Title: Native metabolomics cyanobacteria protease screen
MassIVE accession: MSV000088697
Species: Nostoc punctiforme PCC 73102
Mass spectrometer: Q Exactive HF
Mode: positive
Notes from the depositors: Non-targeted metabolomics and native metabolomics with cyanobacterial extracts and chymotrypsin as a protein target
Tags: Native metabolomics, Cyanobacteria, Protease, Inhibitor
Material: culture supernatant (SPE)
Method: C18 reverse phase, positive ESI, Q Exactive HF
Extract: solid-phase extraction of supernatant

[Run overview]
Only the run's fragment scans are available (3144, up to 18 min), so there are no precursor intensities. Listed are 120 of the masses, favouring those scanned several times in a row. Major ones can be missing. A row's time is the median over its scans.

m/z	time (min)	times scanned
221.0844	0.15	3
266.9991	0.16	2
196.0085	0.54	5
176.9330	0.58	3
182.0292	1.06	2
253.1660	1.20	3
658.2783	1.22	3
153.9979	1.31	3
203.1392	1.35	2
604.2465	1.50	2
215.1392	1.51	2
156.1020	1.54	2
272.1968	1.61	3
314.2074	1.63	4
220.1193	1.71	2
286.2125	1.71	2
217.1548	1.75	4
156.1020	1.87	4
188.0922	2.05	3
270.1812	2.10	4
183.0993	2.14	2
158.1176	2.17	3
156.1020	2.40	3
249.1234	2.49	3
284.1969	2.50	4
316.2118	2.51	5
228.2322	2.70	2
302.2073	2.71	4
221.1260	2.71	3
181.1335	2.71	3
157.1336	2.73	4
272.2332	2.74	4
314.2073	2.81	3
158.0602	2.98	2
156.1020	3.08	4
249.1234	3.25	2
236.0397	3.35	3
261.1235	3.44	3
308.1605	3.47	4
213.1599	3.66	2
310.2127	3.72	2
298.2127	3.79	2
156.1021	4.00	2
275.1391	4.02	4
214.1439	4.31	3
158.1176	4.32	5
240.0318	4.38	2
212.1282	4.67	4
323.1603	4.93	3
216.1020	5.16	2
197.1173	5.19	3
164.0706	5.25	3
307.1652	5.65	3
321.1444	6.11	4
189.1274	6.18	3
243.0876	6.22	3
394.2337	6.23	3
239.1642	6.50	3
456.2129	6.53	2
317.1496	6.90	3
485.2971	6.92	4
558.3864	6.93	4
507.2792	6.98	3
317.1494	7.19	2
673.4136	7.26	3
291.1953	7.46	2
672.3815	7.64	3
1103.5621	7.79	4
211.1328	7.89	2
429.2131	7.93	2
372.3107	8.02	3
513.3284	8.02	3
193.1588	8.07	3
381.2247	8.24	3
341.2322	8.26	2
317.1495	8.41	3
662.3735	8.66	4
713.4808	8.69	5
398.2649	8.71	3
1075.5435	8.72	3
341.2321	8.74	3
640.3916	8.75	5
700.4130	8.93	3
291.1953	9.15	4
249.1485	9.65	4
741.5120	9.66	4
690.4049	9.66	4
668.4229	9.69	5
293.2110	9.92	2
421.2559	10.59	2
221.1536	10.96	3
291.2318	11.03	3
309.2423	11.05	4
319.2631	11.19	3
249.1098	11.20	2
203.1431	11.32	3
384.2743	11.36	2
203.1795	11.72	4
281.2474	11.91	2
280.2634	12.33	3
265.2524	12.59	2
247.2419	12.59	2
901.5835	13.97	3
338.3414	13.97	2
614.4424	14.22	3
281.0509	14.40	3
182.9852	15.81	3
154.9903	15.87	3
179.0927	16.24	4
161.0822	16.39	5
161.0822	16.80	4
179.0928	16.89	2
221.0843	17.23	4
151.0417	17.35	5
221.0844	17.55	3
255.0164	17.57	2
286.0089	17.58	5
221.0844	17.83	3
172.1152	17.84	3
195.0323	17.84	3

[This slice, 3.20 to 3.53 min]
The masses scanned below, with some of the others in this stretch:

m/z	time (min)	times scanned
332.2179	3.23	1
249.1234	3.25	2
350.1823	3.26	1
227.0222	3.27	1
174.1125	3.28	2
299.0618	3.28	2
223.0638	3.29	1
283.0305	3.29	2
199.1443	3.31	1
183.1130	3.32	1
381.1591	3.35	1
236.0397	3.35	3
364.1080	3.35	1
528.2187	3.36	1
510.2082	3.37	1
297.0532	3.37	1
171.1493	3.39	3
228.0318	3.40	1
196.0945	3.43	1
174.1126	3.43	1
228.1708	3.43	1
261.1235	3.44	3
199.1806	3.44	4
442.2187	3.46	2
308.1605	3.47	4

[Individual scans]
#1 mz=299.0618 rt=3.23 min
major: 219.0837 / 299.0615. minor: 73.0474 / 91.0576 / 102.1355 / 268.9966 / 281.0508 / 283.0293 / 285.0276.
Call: Likely metal adduct ion. Estimated probability 0.52.

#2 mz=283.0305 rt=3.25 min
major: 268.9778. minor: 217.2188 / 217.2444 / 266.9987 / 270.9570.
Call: Likely inorganic or metal-containing ion. Estimated probability 0.80.

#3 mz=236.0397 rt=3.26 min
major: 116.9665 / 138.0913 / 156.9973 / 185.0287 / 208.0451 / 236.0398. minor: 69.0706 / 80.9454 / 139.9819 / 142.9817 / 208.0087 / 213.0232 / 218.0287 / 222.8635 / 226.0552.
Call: Neutral losses: H2O to 218.0287, CO to 208.0451, C2H4 to 208.0087. No formula scored well. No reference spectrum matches.

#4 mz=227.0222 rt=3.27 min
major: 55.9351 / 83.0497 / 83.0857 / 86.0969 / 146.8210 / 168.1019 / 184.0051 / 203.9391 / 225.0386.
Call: Likely inorganic or metal-containing ion. This scan alone may not settle the call. Estimated probability 0.78.

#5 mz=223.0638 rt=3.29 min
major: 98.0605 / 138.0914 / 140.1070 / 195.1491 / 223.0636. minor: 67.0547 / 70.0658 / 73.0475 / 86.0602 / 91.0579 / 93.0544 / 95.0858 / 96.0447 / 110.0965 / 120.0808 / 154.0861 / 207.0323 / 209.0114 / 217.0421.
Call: Fragments with one fitting formula: 96.0447 C5H6NO+. No formula scored well. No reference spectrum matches.

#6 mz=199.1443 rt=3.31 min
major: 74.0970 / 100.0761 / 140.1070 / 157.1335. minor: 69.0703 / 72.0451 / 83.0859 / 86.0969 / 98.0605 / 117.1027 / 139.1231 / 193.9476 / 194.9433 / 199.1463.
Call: C10H19N2O2+; most likely C10H18N2O2 as [M+H]+. No structure assigned. Estimated probability 0.71.
Assigned peaks:
- 72.0451 = C3H6NO+ (loss of C7H13NO)
- 74.0970 = C4H12N+ (loss of C6H7NO2)
- 83.0859 = C6H11+ (loss of C4H8N2O2)
- 98.0605 = C5H8NO+ (loss of C5H11NO)
- 100.0761 = C5H10NO+ (loss of C5H9NO)
- 139.1231 = C8H15N2+ (loss of C2H4O2)
- 140.1070 = C8H14NO+ (loss of C2H5NO)
- 157.1335 = C8H17N2O+ (loss of C2H2O)
- 199.1463 = C10H19N2O2+ (precursor)
Ranked candidates for C10H18N2O2 [M+H]+:
- N-(4-acetamidobutyl)-2-methylprop-2-enamide, C=C(C)C(=O)NCCCCNC(C)=O: 8%
- CC=CC(=O)NCCCCNC(C)=O (in silico): 7%
- N-(5-acetamidopentyl)prop-2-enamide, C=CC(=O)NCCCCCNC(C)=O (in silico): 3%
- other: 82%

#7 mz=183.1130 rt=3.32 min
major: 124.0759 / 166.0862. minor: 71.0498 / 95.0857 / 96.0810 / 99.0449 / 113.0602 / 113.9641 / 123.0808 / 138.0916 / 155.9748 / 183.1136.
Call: Ion formula C9H15N2O2+; adduct and structure open. Estimated probability 1.00.
Assigned peaks:
- 113.0602 = C6H9O2+ (loss of C3H6N2)
- 124.0759 = C7H10NO+ (loss of C2H5NO)
- 138.0916 = C8H12NO+ (loss of CH3NO)
- 166.0862 = C9H12NO2+ (loss of NH3)
- 183.1136 = C9H15N2O2+ (precursor)

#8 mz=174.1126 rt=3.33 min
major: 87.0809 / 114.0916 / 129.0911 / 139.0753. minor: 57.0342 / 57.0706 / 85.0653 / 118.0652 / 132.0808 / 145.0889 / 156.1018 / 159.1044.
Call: Ion formula C8H16NO3+; adduct and structure open. Estimated probability 0.99.
Assigned peaks:
- 85.0653 = C5H9O+ (loss of C3H7NO2)
- 87.0809 = C5H11O+ (loss of C3H5NO2)
- 114.0916 = C6H12NO+ (loss of C2H4O2)
- 129.0911 = C7H13O2+ (loss of CH3NO)
- 139.0753 = C8H11O2+ (loss of H2O + NH3)

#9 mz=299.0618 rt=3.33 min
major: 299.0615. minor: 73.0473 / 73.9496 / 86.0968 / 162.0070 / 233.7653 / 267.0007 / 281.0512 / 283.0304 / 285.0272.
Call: Likely metal adduct ion. Estimated probability 0.50.

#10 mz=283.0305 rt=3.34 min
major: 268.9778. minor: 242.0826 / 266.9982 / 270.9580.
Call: Likely inorganic or metal-containing ion. Estimated probability 0.80.

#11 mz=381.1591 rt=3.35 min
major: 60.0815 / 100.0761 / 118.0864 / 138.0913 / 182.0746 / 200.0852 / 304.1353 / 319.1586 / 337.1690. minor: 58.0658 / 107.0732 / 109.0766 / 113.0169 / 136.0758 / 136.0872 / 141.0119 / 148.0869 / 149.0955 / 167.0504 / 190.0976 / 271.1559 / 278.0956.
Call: Neutral losses: CO2 to 337.1690. Fragments with one fitting formula: 148.0869 C8H10N3+, 138.0913 C8H12NO+, 136.0872 C7H10N3+, 136.0758 C8H10NO+, 118.0864 C5H12NO2+, 109.0766 C6H9N2+, 100.0761 C5H10NO+. No formula scored well. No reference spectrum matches.

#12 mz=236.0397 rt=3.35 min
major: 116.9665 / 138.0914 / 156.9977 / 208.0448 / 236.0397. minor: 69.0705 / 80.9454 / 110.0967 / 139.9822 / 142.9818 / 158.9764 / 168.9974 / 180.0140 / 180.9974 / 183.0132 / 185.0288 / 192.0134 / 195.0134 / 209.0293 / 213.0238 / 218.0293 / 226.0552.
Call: Neutral losses: H2O to 218.0293, HCN to 209.0293, CO to 208.0448. No formula scored well. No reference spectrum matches.

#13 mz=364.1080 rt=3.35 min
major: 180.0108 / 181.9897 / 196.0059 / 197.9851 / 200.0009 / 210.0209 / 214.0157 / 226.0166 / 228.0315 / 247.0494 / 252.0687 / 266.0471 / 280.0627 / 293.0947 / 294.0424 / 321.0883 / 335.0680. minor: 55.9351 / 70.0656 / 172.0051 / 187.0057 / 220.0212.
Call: Fragments with one fitting formula: 70.0656 C4H8N+. Commonly read as 70.0656 (proline immonium), though other structures fit. No formula scored well. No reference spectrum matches.

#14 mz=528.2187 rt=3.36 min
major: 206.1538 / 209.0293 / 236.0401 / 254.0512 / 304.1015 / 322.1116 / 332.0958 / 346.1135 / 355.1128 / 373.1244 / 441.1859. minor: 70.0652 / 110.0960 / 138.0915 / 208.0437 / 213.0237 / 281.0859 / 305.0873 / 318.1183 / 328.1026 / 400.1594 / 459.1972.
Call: Fragments with one fitting formula: 138.0915 C8H12NO+, 70.0652 C4H8N+. No formula scored well. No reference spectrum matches.

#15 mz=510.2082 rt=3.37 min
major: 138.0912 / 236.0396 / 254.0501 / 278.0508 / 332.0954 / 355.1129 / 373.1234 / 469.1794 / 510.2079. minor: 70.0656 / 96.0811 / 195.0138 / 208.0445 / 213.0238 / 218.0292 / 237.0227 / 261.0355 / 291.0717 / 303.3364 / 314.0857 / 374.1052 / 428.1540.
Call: Fragments with one fitting formula: 138.0912 C8H12NO+, 96.0811 C6H10N+, 70.0656 C4H8N+. No formula scored well. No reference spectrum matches.

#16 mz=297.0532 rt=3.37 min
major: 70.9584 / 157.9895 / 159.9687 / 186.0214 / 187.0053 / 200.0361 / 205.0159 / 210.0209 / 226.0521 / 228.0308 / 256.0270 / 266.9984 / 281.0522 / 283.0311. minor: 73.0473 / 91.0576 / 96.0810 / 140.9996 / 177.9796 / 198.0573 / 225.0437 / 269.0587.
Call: Neutral losses: CO to 269.0587. Fragments with one fitting formula: 96.0810 C6H10N+. No formula scored well. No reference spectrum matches.

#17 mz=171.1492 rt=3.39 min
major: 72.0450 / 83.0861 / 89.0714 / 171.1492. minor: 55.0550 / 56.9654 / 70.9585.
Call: C9H19N2O+; most likely C9H18N2O as [M+H]+. No structure assigned. Estimated probability 0.90.
Assigned peaks:
- 55.0550 = C4H7+ (loss of C5H12N2O)
- 72.0450 = C3H6NO+ (loss of C6H13N)
- 83.0861 = C6H11+ (loss of C3H8N2O)
- 89.0714 = C3H9N2O+ (loss of C6H10)
- 171.1492 = C9H19N2O+ (precursor)
Ranked candidates for C9H18N2O [M+H]+:
- 3-Cyclohexyl-1,1-dimethylurea, CN(C)C(=O)NC1CCCCC1: 28%
- other: 72%

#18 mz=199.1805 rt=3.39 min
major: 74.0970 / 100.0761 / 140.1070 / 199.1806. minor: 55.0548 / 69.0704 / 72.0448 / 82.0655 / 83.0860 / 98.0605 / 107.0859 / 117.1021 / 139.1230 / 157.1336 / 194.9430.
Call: C11H23N2O+; most likely C11H22N2O as [M+H]+. No structure assigned. Estimated probability 0.90.
Assigned peaks:
- 55.0548 = C4H7+ (loss of C7H16N2O)
- 72.0448 = C3H6NO+ (loss of C8H17N)
- 74.0970 = C4H12N+ (loss of C7H11NO)
- 83.0860 = C6H11+ (loss of C5H12N2O)
- 98.0605 = C5H8NO+ (loss of C6H15N)
- 100.0761 = C5H10NO+ (loss of C6H13N)
- 140.1070 = C8H14NO+ (loss of C3H9N)
- 157.1336 = C8H17N2O+ (loss of C3H6)
- 199.1806 = C11H23N2O+ (precursor)
Ranked candidates for C11H22N2O [M+H]+:
- 3-cyclohexyl-1,1-diethylurea, CCN(CC)C(=O)NC1CCCCC1: 20%
- other: 80%

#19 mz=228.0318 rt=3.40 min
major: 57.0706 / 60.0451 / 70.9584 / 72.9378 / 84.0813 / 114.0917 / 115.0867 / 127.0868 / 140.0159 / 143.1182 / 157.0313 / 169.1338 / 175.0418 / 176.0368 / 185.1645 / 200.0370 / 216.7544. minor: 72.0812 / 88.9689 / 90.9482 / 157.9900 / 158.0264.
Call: Neutral losses: CO to 200.0370. No formula scored well. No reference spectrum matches.

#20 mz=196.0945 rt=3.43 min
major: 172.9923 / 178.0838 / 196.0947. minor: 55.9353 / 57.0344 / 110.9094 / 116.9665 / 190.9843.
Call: Ion formula C8H15NNaO3+; adduct and structure open. This ion alone may not settle the call. Estimated probability 0.97.
Assigned peaks:
- 57.0344 = C3H5O+ (loss of C5H10NNaO2)
- 178.0838 = C8H13NNaO2+ (loss of H2O)
- 196.0947 = C8H15NNaO3+ (precursor)

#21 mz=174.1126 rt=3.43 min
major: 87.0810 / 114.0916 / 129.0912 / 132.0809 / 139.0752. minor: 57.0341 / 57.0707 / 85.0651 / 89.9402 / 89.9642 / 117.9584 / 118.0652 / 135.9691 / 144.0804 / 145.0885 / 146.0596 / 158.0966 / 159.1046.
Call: Ion formula C8H16NO3+; adduct and structure open. Estimated probability 0.99.
Assigned peaks:
- 57.0707 = C4H9+ (loss of C4H7NO3)
- 85.0651 = C5H9O+ (loss of C3H7NO2)
- 87.0810 = C5H11O+ (loss of C3H5NO2)
- 114.0916 = C6H12NO+ (loss of C2H4O2)
- 129.0912 = C7H13O2+ (loss of CH3NO)
- 139.0752 = C8H11O2+ (loss of H2O + NH3)

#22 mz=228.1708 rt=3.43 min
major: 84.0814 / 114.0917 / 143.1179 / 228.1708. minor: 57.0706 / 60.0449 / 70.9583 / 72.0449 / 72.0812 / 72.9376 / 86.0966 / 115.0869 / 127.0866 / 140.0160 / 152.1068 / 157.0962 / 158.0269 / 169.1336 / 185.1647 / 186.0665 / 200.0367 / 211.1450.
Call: C11H22N3O2+; most likely C11H21N3O2 as [M+H]+. No structure assigned. Estimated probability 0.82.
Assigned peaks:
- 57.0706 = C4H9+ (loss of C7H13N3O2)
- 60.0449 = C2H6NO+ (loss of C9H16N2O)
- 72.0449 = C3H6NO+ (loss of C8H16N2O)
- 72.0812 = C4H10N+ (loss of C7H12N2O2)
- 84.0814 = C5H10N+ (loss of C6H12N2O2)
- 86.0966 = C5H12N+ (loss of C6H10N2O2)
- 114.0917 = C6H12NO+ (loss of C5H10N2O)
- 115.0869 = C5H11N2O+ (loss of C6H11NO)
- 127.0866 = C6H11N2O+ (loss of C5H11NO)
- 143.1179 = C7H15N2O+ (loss of C4H7NO)
- 152.1068 = C9H14NO+ (loss of C2H8N2O)
- 169.1336 = C9H17N2O+ (loss of C2H5NO)
- 185.1647 = C10H21N2O+ (loss of HNCO)
- 211.1450 = C11H19N2O2+ (loss of NH3)
- 228.1708 = C11H22N3O2+ (precursor)

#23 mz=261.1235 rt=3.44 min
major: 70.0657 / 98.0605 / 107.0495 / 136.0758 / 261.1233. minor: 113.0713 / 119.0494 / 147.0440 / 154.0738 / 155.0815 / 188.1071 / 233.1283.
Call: Putatively cyclo(tyrosyl-prolyl) (C14H16N2O3, [M+H]+): c1(CC2N=C(O)C3CCCN3C2=O)ccc(O)cc1.
Assigned peaks:
- 70.0657 = C4H8N+ pyrrolinium (proline/pyrrolidine immonium)
- 98.0605 = C5H8NO+ (loss of C9H9NO2)
- 107.0495 = C7H7O+ hydroxybenzyl
- 113.0713 = C5H9N2O+ (loss of C9H8O2)
- 119.0494 = C8H7O+ (loss of C6H10N2O2)
- 136.0758 = C8H10NO+ tyrosine immonium
- 147.0440 = C9H7O2+ (loss of C5H10N2O)
- 155.0815 = C7H11N2O2+ (*C1N=C(O)C2CCCN2C1=O)
- 188.1071 = C12H14NO+ (loss of C2H3NO2)
- 233.1283 = C13H17N2O2+ (loss of CO)
- 261.1233 = C14H17N2O3+ (precursor)

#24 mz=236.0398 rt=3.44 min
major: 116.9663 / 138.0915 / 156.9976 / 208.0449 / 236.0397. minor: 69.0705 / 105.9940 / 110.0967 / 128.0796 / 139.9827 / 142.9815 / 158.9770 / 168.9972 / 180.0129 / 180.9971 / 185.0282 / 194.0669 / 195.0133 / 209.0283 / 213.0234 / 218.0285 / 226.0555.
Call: Neutral losses: HCN to 209.0283, CO to 208.0449. No formula scored well. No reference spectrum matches.

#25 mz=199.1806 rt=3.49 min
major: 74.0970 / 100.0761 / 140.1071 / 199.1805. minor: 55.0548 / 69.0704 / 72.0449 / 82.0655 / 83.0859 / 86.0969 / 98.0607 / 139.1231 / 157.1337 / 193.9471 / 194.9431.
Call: C11H23N2O+; most likely C11H22N2O as [M+H]+. No structure assigned. Estimated probability 0.90.
Assigned peaks:
- 72.0449 = C3H6NO+ (loss of C8H17N)
- 74.0970 = C4H12N+ (loss of C7H11NO)
- 82.0655 = C5H8N+ (loss of C6H15NO)
- 83.0859 = C6H11+ (loss of C5H12N2O)
- 98.0607 = C5H8NO+ (loss of C6H15N)
- 100.0761 = C5H10NO+ (loss of C6H13N)
- 140.1071 = C8H14NO+ (loss of C3H9N)
- 157.1337 = C8H17N2O+ (loss of C3H6)
- 199.1805 = C11H23N2O+ (precursor)
Ranked candidates for C11H22N2O [M+H]+:
- 3-cyclohexyl-1,1-diethylurea, CCN(CC)C(=O)NC1CCCCC1: 20%
- other: 80%

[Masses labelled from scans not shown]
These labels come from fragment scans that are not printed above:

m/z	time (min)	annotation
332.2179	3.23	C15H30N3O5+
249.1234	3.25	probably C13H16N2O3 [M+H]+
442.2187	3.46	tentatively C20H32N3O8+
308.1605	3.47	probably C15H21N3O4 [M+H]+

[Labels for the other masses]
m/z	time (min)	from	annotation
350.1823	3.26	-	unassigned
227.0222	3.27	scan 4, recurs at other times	probably an inorganic or metal-containing ion (perhaps background, or a peak's tail)
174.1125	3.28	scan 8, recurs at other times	C8H16NO3+ (perhaps background, or a peak's tail)
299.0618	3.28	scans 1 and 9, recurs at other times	probably a metal adduct ion (perhaps background, or a peak's tail)
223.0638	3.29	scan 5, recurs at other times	unassigned (perhaps background, or a peak's tail)
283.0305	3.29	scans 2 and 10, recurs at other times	probably an inorganic or metal-containing ion (perhaps background, or a peak's tail)
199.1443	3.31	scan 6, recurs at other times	probably C10H18N2O2 [M+H]+ (perhaps background, or a peak's tail)
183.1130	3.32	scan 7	C9H15N2O2+
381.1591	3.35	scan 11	unassigned
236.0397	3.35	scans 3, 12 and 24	unassigned
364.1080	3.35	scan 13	unassigned
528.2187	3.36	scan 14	unassigned
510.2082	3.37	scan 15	unassigned
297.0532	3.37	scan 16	unassigned
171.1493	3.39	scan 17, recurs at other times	probably C9H18N2O [M+H]+ (perhaps background, or a peak's tail)
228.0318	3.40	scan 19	unassigned
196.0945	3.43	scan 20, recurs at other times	probably C8H15NNaO3+ (perhaps background, or a peak's tail)
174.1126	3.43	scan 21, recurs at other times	C8H16NO3+ (perhaps background, or a peak's tail)
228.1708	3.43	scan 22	probably C11H21N3O2 [M+H]+
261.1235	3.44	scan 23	putatively cyclo(tyrosyl-prolyl), C14H16N2O3 [M+H]+
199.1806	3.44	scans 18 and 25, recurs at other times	probably C11H22N2O [M+H]+ (perhaps background, or a peak's tail)